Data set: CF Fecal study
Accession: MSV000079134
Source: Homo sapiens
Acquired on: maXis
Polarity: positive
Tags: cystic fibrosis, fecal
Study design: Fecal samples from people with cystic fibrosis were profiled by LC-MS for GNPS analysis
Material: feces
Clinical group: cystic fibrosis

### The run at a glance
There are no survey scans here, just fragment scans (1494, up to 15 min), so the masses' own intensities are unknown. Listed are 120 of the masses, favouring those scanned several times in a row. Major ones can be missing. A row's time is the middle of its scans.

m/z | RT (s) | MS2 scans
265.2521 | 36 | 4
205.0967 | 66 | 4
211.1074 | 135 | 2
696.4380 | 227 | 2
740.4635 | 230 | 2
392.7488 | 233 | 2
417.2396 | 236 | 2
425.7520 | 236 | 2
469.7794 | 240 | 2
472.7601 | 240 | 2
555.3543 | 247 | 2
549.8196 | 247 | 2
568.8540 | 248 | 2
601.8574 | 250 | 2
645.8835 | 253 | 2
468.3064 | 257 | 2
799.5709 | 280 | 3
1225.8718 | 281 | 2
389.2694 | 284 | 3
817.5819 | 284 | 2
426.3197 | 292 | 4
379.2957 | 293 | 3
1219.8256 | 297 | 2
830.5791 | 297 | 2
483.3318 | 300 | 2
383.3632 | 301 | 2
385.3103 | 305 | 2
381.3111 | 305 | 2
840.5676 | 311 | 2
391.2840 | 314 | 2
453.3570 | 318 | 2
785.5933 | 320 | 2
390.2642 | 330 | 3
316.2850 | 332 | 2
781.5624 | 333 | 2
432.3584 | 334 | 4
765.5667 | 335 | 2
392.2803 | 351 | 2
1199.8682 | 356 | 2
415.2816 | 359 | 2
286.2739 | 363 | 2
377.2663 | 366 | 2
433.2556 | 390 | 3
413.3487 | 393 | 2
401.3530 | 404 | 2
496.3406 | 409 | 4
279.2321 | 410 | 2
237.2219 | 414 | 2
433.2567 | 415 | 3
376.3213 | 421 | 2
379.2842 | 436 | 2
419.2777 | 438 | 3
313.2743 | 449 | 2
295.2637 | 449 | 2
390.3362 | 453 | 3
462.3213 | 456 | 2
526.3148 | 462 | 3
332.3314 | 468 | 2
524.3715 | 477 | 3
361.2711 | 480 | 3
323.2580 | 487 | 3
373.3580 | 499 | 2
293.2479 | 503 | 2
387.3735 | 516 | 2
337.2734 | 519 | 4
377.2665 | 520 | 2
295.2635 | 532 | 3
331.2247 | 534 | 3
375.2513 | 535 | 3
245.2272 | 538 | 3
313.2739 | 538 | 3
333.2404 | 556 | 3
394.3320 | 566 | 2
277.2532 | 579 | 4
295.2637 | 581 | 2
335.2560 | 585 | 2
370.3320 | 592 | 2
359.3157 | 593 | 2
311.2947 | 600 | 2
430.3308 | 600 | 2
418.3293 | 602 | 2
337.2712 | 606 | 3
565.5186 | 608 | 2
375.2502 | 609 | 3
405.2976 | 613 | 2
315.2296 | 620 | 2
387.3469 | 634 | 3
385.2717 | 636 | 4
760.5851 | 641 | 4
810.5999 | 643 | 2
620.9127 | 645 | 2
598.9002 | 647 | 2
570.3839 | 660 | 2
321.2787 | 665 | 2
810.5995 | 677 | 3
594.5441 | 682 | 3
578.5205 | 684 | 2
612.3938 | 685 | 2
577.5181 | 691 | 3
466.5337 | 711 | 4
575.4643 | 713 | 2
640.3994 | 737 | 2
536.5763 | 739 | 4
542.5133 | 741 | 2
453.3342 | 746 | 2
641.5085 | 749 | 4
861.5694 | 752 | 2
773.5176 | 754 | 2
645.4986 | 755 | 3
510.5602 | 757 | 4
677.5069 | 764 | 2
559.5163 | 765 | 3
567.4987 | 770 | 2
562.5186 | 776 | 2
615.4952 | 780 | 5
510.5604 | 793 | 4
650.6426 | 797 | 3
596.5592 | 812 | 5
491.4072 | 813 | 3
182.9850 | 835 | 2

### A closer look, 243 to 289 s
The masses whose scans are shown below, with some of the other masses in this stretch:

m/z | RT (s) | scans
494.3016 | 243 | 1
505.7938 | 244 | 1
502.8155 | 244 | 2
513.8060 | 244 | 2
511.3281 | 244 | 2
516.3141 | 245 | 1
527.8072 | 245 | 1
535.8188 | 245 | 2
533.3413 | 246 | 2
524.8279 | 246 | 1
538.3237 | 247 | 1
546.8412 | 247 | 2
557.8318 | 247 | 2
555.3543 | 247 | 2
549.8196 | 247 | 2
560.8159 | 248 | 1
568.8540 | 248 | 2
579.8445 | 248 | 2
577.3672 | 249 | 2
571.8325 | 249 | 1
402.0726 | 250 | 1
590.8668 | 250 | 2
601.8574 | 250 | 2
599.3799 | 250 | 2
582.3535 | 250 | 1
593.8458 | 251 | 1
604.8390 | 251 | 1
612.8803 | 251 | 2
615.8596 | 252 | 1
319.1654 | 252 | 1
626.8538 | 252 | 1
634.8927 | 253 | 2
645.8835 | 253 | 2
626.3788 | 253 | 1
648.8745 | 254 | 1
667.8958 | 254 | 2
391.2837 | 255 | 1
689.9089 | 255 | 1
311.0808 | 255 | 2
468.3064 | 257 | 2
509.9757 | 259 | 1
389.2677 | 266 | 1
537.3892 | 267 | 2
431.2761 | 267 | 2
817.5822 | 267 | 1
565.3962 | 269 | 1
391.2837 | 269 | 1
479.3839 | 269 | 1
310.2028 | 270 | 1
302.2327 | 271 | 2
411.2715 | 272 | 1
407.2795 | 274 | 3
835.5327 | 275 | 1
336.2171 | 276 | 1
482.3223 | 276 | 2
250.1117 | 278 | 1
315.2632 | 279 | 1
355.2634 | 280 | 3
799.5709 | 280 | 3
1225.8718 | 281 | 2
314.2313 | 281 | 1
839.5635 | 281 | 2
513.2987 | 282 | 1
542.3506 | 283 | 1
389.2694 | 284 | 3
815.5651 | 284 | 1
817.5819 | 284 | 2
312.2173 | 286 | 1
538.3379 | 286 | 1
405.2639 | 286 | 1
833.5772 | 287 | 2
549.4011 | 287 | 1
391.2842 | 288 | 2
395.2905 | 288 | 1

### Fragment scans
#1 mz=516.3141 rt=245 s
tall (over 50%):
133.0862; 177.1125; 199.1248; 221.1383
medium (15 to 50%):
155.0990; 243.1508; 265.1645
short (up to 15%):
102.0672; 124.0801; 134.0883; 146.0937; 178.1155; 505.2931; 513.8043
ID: Best ion formula, uncertain: C27H42N5O5+. Another ion of the same compound would help confirm this.
Peak formulas, by exact mass:
- 265.1645: C13H21N4O2+

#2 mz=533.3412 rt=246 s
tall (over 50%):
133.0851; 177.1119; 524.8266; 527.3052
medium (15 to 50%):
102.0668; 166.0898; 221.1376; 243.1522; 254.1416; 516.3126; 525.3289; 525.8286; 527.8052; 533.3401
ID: Neutral losses: NH3 to 516.3126.

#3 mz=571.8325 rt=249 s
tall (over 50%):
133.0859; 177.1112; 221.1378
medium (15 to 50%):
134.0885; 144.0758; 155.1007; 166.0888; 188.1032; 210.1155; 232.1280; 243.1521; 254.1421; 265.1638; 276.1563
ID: Small ions: 144.0758 C5H10N3O2+.

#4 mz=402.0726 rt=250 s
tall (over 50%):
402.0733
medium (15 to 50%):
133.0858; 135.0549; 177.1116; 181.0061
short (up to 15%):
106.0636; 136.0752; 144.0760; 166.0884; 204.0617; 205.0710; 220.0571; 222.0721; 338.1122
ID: Tentatively Cc1c(OCC(F)(F)F)ccnc1CS(=O)(=O)c1nc2ccc(O)cc2[nH]1 (C16H14F3N3O4S, [M+H]+). Class: Benzimidazoles.
Candidates for C16H14F3N3O4S [M+H]+, with the chance of each:
- Cc1c(OCC(F)(F)F)ccnc1CS(=O)(=O)c1nc2ccc(O)cc2[nH]1 64%
- Cc1c(OCC(F)(F)F)cc[n+]([O-])c1CS(=O)(=O)c1nc2ccccc2[nH]1 4%
- none of these 32%
Peak formulas, by exact mass:
- 402.0733: C16H15F3N3O4S+ precursor
- 338.1122: C16H15F3N3O2+ loss of O2S
- 205.0710: C9H10F3NO+•
- 144.0760: C5H10N3O2+
- 136.0752: C8H10NO+
- 135.0549: C7H7N2O+

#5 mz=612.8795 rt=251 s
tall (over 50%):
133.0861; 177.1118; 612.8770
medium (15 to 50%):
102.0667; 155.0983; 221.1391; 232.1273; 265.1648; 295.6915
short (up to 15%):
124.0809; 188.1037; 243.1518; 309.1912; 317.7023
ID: Small ions: 133.0861 C6H13O3+. Possible markers: 133.0861 (polyethylene glycol unit).

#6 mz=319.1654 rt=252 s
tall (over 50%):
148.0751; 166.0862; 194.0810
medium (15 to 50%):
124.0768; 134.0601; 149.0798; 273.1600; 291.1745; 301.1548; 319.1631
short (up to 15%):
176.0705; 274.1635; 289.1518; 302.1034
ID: Ion C17H23N2O4+, likely [M+H]+ of C17H22N2O4; structure open.
Peak formulas, by exact mass:
- 319.1631: C17H23N2O4+ precursor
- 301.1548: C17H21N2O3+ loss of H2O
- 273.1600: C16H21N2O2+ loss of CH2O2
- 194.0810: C10H12NO3+
- 176.0705: C10H10NO2+
- 166.0862: C9H12NO2+
- 148.0751: C9H10NO+
- 134.0601: C8H8NO+

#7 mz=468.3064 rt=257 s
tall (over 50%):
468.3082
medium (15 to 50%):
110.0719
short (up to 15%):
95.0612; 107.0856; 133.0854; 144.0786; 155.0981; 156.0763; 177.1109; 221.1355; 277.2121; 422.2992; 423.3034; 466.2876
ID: Best ion formula, uncertain: C24H42N3O6+.
Peak formulas, by exact mass:
- 468.3082: C24H42N3O6+ precursor
- 422.2992: C23H40N3O4+ loss of CH2O2
- 277.2121: C13H29N2O4+
- 156.0763: C6H10N3O2+
- 110.0719: C5H8N3+
- 107.0856: C8H11+
- 95.0612: C5H7N2+

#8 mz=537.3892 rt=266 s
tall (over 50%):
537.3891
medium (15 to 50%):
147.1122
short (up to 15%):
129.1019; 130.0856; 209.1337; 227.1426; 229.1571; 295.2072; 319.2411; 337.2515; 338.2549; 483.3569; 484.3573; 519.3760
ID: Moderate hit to Lys-CA, CC(CCC(=O)NC(CCCCN)C(=O)O)C1CCC2C3C(O)CC4CC(O)CCC4(C)C3CC(O)C12C; C30H52N2O6 as [M+H]+. The formula is firmer than the structure.
Peak formulas, by exact mass:
- 537.3891: C30H53N2O6+ precursor
- 519.3760: C30H51N2O5+ loss of H2O
- 483.3569: C30H47N2O3+ loss of 3 H2O
- 295.2072: C21H27O+
- 229.1571: C16H21O+
- 227.1426: C16H19O+
- 147.1122: C6H15N2O2+
- 130.0856: C6H12NO2+
- 129.1019: C6H13N2O+

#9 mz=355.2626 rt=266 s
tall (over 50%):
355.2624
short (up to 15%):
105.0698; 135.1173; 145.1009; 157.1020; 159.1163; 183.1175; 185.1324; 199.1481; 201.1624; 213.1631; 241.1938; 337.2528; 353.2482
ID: The ion is C24H35O2+. Class: Steroids and steroid derivatives. May be an in-source fragment.
Peak formulas, by exact mass:
- 355.2624: C24H35O2+ precursor
- 337.2528: C24H33O+ loss of H2O
- 241.1938: C18H25+
- 213.1631: C16H21+
- 201.1624: C15H21+
- 199.1481: C15H19+
- 185.1324: C14H17+
- 183.1175: C14H15+
- 159.1163: C12H15+
- 157.1020: C12H13+
- 145.1009: C11H13+
- 135.1173: C10H15+
- 105.0698: C8H9+

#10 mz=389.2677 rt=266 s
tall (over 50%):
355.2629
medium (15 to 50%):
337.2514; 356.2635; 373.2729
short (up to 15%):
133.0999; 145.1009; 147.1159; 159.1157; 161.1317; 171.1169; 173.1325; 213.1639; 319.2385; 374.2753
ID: The ion is C24H37O4+.

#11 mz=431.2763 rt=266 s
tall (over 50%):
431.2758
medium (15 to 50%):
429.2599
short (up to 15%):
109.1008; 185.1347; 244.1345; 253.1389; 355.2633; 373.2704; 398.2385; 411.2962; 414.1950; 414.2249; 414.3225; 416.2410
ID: Best ion formula, uncertain: C24H40NaO5+.

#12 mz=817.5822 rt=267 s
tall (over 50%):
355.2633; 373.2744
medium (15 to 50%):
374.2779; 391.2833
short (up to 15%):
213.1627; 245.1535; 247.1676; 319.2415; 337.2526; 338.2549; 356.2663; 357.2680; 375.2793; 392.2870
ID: The ion is C48H81O10+. Class: Steroids and steroid derivatives.
Peak formulas, by exact mass:
- 391.2833: C24H39O4+
- 373.2744: C24H37O3+
- 355.2633: C24H35O2+
- 337.2526: C24H33O+
- 247.1676: C16H23O2+

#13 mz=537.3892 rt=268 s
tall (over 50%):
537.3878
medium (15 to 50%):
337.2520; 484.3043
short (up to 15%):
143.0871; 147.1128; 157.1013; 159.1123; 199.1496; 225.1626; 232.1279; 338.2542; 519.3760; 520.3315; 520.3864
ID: The ion is C30H53N2O6+. A better scan would help confirm this.

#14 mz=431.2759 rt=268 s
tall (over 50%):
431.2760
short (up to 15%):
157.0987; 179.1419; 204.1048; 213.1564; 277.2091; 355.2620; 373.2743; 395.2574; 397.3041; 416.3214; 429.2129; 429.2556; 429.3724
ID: Best ion formula, uncertain: C24H40NaO5+. The call may need more than this one scan.

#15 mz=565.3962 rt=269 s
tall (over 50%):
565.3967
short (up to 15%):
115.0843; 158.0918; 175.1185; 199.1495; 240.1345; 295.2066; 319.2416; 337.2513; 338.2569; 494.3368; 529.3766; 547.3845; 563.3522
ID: Formula C30H52N4O6, ion [M+H]+. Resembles Arg-CA (CC(CCC(=O)NC(CCCN=C(N)N)C(=O)O)C1CCC2C3C(O)CC4CC(O)CCC4(C)C3CC(O)C12C) but not peak for peak; possibly an isomer.
Peak formulas, by exact mass:
- 565.3967: C30H53N4O6+ precursor
- 547.3845: C30H51N4O5+ loss of H2O
- 494.3368: C30H44N3O3+
- 175.1185: C6H15N4O2+
- 158.0918: C6H12N3O2+

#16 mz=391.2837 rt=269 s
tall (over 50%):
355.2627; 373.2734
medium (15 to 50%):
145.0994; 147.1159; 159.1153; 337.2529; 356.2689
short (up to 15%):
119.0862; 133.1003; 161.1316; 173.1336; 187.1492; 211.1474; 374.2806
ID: The ion is C24H39O4+. Class: Steroids and steroid derivatives.
Peak formulas, by exact mass:
- 374.2806: C24H38O3+•
- 373.2734: C24H37O3+ loss of H2O
- 355.2627: C24H35O2+ loss of 2 H2O
- 337.2529: C24H33O+ loss of 3 H2O
- 211.1474: C16H19+
- 187.1492: C14H19+
- 161.1316: C12H17+
- 147.1159: C11H15+
- 133.1003: C10H13+
- 119.0862: C9H11+

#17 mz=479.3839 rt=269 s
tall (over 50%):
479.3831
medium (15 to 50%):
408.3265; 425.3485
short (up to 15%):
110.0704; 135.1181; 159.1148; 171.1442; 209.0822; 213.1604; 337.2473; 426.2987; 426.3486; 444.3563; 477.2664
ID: Best ion formula, uncertain: C28H51N2O4+.

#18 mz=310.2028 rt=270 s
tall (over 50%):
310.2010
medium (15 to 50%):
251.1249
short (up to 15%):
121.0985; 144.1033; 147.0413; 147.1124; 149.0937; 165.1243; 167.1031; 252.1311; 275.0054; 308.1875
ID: Best ion formula, uncertain: C17H28NO4+. A better scan would help confirm this.

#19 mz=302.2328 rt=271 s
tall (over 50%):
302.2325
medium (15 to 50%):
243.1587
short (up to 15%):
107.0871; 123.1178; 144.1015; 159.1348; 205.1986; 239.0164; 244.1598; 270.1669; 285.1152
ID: Best ion formula, uncertain: C16H32NO4+. A better scan would help confirm this.
Candidates for C16H31NO4 [M+H]+, with the chance of each:
- O-2,6-dimethylheptanoyl-(R)-carnitine, CC(C)CCCC(C)C(=O)OC(CC(=O)[O-])C[N+](C)(C)C 24%
- none of these 76%
Peak formulas, by exact mass:
- 302.2325: C16H32NO4+ precursor
- 243.1587: C13H23O4+ loss of C3H9N
- 144.1015: C7H14NO2+

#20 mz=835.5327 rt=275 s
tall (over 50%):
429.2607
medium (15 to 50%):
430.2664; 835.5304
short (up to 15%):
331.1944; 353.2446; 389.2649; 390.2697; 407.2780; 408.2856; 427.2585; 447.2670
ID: The ion is C48H76NaO10+. Class: Steroids and steroid derivatives.
Peak formulas, by exact mass:
- 835.5304: C48H76NaO10+ precursor
- 427.2585: C28H36NaO2+
- 389.2649: C22H38NaO4+

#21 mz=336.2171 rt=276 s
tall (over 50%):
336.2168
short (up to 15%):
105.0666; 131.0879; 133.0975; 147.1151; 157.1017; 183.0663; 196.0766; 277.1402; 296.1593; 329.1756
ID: Best ion formula, uncertain: C19H30NO4+. A better scan would help confirm this.

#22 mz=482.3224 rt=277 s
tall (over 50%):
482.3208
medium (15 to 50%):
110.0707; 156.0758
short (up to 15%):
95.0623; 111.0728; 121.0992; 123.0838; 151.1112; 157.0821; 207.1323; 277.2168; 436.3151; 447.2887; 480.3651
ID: Neutral losses: CH2O2 to 436.3151.

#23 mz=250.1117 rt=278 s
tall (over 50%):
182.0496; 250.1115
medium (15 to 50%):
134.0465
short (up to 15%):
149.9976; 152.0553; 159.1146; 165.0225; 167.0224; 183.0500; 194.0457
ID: Ion C11H16N5S+, likely [M+H]+ of C11H15N5S; structure open. Class: Imidazopyrimidines.
Candidates for C11H15N5S [M+H]+, with the chance of each:
- N-(3-methylbut-2-enyl)-2-methylsulfanyl-7H-purin-6-amine, CSc1nc(NCC=C(C)C)c2[nH]cnc2n1 34%
- none of these 66%
Peak formulas, by exact mass:
- 250.1115: C11H16N5S+ precursor
- 182.0496: C6H8N5S+ loss of C5H8
- 165.0225: C6H5N4S+ loss of C5H11N
- 134.0465: C5H4N5+

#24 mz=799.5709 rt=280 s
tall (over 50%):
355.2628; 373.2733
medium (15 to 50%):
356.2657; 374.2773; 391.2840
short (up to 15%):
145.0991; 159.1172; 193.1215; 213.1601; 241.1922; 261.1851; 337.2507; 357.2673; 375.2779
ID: The ion is C48H79O9+. Another ion of the same compound would help confirm this.
Peak formulas, by exact mass:
- 391.2840: C24H39O4+
- 373.2733: C24H37O3+
- 355.2628: C24H35O2+
- 337.2507: C24H33O+

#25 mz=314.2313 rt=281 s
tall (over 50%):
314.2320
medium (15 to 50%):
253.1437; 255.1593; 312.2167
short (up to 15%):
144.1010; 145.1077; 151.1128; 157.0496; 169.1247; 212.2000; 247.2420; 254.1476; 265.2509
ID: The ion is C17H32NO4+. A better scan would help confirm this.

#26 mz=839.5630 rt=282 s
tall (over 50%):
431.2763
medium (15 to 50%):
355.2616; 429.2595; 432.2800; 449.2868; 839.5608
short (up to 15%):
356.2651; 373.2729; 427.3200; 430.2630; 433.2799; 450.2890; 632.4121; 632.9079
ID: The ion is C48H80NaO10+. Class: Steroids and steroid derivatives.
Peak formulas, by exact mass:
- 839.5608: C48H80NaO10+ precursor
- 433.2799: C22H41O8+

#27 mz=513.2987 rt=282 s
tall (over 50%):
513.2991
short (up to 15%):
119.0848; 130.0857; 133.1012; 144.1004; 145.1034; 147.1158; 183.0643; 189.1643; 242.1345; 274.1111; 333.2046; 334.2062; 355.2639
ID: Small ions: 133.1012 C10H13+, 119.0848 C9H11+.

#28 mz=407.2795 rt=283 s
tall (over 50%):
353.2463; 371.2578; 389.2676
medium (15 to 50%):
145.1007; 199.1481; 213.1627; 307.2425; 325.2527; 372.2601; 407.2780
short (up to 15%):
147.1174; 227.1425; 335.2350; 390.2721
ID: Formula C24H38O5, ion [M+H]+. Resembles 3-alpha-7-beta-12-keto (C12C(O)CC3CC(O)CCC3(C)C1CC(=O)C1(C)C(C(C)CCC(=O)O)CCC21) but not peak for peak; possibly an isomer. Compound class: Steroids and steroid derivatives.
Peak formulas, by exact mass:
- 407.2780: C24H39O5+ precursor
- 389.2676: C24H37O4+ loss of H2O
- 371.2578: C24H35O3+ loss of 2 H2O
- 353.2463: C24H33O2+ loss of 3 H2O
- 335.2350: C24H31O+
- 325.2527: C23H33O+
- 307.2425: C23H31+
- 213.1627: C16H21+
- 199.1481: C15H19+
- 147.1174: C11H15+
- 145.1007: C11H13+

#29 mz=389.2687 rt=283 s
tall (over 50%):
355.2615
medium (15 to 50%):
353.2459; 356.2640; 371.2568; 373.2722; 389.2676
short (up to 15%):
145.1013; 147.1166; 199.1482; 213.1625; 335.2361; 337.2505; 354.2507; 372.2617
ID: The ion is C24H37O4+. May be an in-source fragment.

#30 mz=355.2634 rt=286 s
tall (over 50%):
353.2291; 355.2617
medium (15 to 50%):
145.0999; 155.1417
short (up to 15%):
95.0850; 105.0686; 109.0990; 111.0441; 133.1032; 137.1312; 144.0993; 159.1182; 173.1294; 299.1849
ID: The ion is C24H35O2+. May be an in-source fragment.

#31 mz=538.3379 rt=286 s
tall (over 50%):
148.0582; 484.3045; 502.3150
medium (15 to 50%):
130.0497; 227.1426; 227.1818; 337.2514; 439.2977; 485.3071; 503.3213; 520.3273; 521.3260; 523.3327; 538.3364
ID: [M+H]+ of C29H47NO8; probably Glu-CA, CC(CCC(=O)NC(CCC(=O)O)C(=O)O)C1CCC2C3C(O)CC4CC(O)CCC4(C)C3CC(O)C12C or a near isomer. Class: Steroids and steroid derivatives.
Candidates for C29H47NO8 [M+H]+, with the chance of each:
- Glu-CA, CC(CCC(=O)NC(CCC(=O)O)C(=O)O)C1CCC2C3C(O)CC4CC(O)CCC4(C)C3CC(O)C12C 19%
- none of these 81%
Peak formulas, by exact mass:
- 538.3364: C29H48NO8+ precursor
- 520.3273: C29H46NO7+ loss of H2O
- 502.3150: C29H44NO6+ loss of 2 H2O
- 484.3045: C29H42NO5+ loss of 3 H2O
- 227.1426: C16H19O+
- 130.0497: C5H8NO3+

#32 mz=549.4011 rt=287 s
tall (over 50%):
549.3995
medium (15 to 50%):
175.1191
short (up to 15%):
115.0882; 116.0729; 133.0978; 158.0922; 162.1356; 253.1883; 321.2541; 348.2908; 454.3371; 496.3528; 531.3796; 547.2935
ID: [M+H]+ of C30H52N4O5; probably Arg-UDCA, CC(CCC(=O)NC(CCCNC(=N)N)C(=O)O)C1CCC2C3C(O)CC4CC(O)CCC4(C)C3CCC12C or a near isomer. Class: Steroids and steroid derivatives.
Candidates for C30H52N4O5 [M+H]+, with the chance of each:
- Arg-UDCA, CC(CCC(=O)NC(CCCNC(=N)N)C(=O)O)C1CCC2C3C(O)CC4CC(O)CCC4(C)C3CCC12C 30%
- Arg-DCA, CC(CCC(=O)NC(CCCNC(=N)N)C(=O)O)C1CCC2C3CCC4CC(O)CCC4(C)C3CC(O)C12C 7%
- none of these 63%
Peak formulas, by exact mass:
- 549.3995: C30H53N4O5+ precursor
- 496.3528: C30H46N3O3+ loss of 2 H2O + NH3
- 454.3371: C25H46N2O5+•
- 348.2908: C22H38NO2+
- 321.2541: C19H33N2O2+
- 253.1883: C9H25N4O4+
- 175.1191: C6H15N4O2+
- 158.0922: C6H12N3O2+
- 133.0978: C5H13N2O2+

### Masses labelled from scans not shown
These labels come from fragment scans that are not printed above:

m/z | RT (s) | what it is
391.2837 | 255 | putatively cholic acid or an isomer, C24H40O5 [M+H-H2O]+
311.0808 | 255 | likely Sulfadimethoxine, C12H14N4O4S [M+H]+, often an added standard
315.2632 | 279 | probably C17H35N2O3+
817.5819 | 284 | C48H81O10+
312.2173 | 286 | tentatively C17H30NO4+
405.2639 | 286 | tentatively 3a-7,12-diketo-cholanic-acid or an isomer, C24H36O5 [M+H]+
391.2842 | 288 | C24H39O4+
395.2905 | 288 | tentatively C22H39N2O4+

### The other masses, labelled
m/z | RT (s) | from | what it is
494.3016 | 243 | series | likely a PEG-type polymer or detergent, one of a series 44.026 Da apart in neutral mass
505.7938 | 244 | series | likely a PEG-type polymer or detergent, one of a series 44.026 Da apart in neutral mass
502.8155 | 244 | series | likely a PEG-type polymer or detergent, one of a series 44.026 Da apart in neutral mass
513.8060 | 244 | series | likely a PEG-type polymer or detergent, one of a series 44.026 Da apart in neutral mass
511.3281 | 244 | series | likely a PEG-type polymer or detergent, one of a series 44.026 Da apart in neutral mass
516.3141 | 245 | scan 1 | tentatively C27H42N5O5+
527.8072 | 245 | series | likely a PEG-type polymer or detergent, one of a series 44.026 Da apart in neutral mass
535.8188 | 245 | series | likely a PEG-type polymer or detergent, one of a series 44.026 Da apart in neutral mass
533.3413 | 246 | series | likely a PEG-type polymer or detergent, one of a series 44.026 Da apart in neutral mass
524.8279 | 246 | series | likely a PEG-type polymer or detergent, one of a series 44.026 Da apart in neutral mass
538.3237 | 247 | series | likely a PEG-type polymer or detergent, one of a series 44.026 Da apart in neutral mass
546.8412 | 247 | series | likely a PEG-type polymer or detergent, one of a series 44.026 Da apart in neutral mass
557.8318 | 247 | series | likely a PEG-type polymer or detergent, one of a series 44.026 Da apart in neutral mass
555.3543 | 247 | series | likely a PEG-type polymer or detergent, one of a series 44.026 Da apart in neutral mass
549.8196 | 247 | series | likely a PEG-type polymer or detergent, one of a series 44.026 Da apart in neutral mass
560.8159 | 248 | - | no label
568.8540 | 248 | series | likely a PEG-type polymer or detergent, one of a series 44.026 Da apart in neutral mass
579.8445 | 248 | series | likely a PEG-type polymer or detergent, one of a series 44.026 Da apart in neutral mass
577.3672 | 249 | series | likely a PEG-type polymer or detergent, one of a series 44.026 Da apart in neutral mass
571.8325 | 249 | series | likely a PEG-type polymer or detergent, one of a series 44.026 Da apart in neutral mass
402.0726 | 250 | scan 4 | tentatively Cc1c(OCC(F)(F)F)ccnc1CS(=O)(=O)c1nc2ccc(O)cc2[nH]1, C16H14F3N3O4S [M+H]+
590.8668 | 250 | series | likely a PEG-type polymer or detergent, one of a series 44.026 Da apart in neutral mass
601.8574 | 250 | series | likely a PEG-type polymer or detergent, one of a series 44.026 Da apart in neutral mass
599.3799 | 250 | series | likely a PEG-type polymer or detergent, one of a series 44.026 Da apart in neutral mass
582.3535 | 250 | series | likely a PEG-type polymer or detergent, one of a series 44.026 Da apart in neutral mass
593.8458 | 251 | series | likely a PEG-type polymer or detergent, one of a series 44.026 Da apart in neutral mass
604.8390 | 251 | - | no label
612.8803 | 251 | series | likely a PEG-type polymer or detergent, one of a series 44.026 Da apart in neutral mass
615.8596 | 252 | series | likely a PEG-type polymer or detergent, one of a series 44.026 Da apart in neutral mass
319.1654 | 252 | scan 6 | probably C17H22N2O4 [M+H]+
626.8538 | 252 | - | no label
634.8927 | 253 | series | likely a PEG-type polymer or detergent, one of a series 44.026 Da apart in neutral mass
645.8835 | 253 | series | likely a PEG-type polymer or detergent, one of a series 44.026 Da apart in neutral mass
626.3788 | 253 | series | likely a PEG-type polymer or detergent, one of a series 44.026 Da apart in neutral mass
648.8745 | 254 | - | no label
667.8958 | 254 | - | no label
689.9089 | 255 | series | likely a PEG-type polymer or detergent, one of a series 44.026 Da apart in neutral mass
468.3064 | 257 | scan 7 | tentatively C24H42N3O6+
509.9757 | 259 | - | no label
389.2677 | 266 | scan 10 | probably C24H37O4+
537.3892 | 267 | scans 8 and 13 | tentatively Lys-CA or an isomer, C30H52N2O6 [M+H]+
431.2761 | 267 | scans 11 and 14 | tentatively C24H40NaO5+
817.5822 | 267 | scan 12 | C48H81O10+
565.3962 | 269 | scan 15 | tentatively Arg-CA or an isomer, C30H52N4O6 [M+H]+
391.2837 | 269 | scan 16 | C24H39O4+
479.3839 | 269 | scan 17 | tentatively C28H51N2O4+
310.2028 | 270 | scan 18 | tentatively C17H28NO4+
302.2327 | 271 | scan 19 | tentatively C16H32NO4+
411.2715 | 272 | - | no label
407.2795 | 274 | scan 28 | tentatively 3-alpha-7-beta-12-keto or an isomer, C24H38O5 [M+H]+
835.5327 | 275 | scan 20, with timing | probably [2M+Na]+ of the molecule that gives 407.2795 (tentatively 3-alpha-7-beta-12-keto or an isomer)
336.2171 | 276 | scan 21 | tentatively C19H30NO4+
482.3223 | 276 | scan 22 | no label
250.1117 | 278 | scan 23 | probably C11H15N5S [M+H]+
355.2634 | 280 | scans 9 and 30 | C24H35O2+
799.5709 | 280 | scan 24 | probably C48H79O9+
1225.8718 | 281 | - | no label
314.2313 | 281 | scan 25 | probably C17H32NO4+
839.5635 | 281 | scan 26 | C48H80NaO10+
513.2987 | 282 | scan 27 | no label
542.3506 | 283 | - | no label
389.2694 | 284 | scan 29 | probably C24H37O4+
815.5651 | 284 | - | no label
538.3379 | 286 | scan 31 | likely Glu-CA or an isomer, C29H47NO8 [M+H]+
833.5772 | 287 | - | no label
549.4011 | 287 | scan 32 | likely Arg-UDCA or an isomer, C30H52N4O5 [M+H]+

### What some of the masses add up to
- At 274 s, 2 masses probably come from one molecule, tentatively 3-alpha-7-beta-12-keto or an isomer (C24H38O5): 407.2795 [M+H]+ and 835.5327 [2M+Na]+.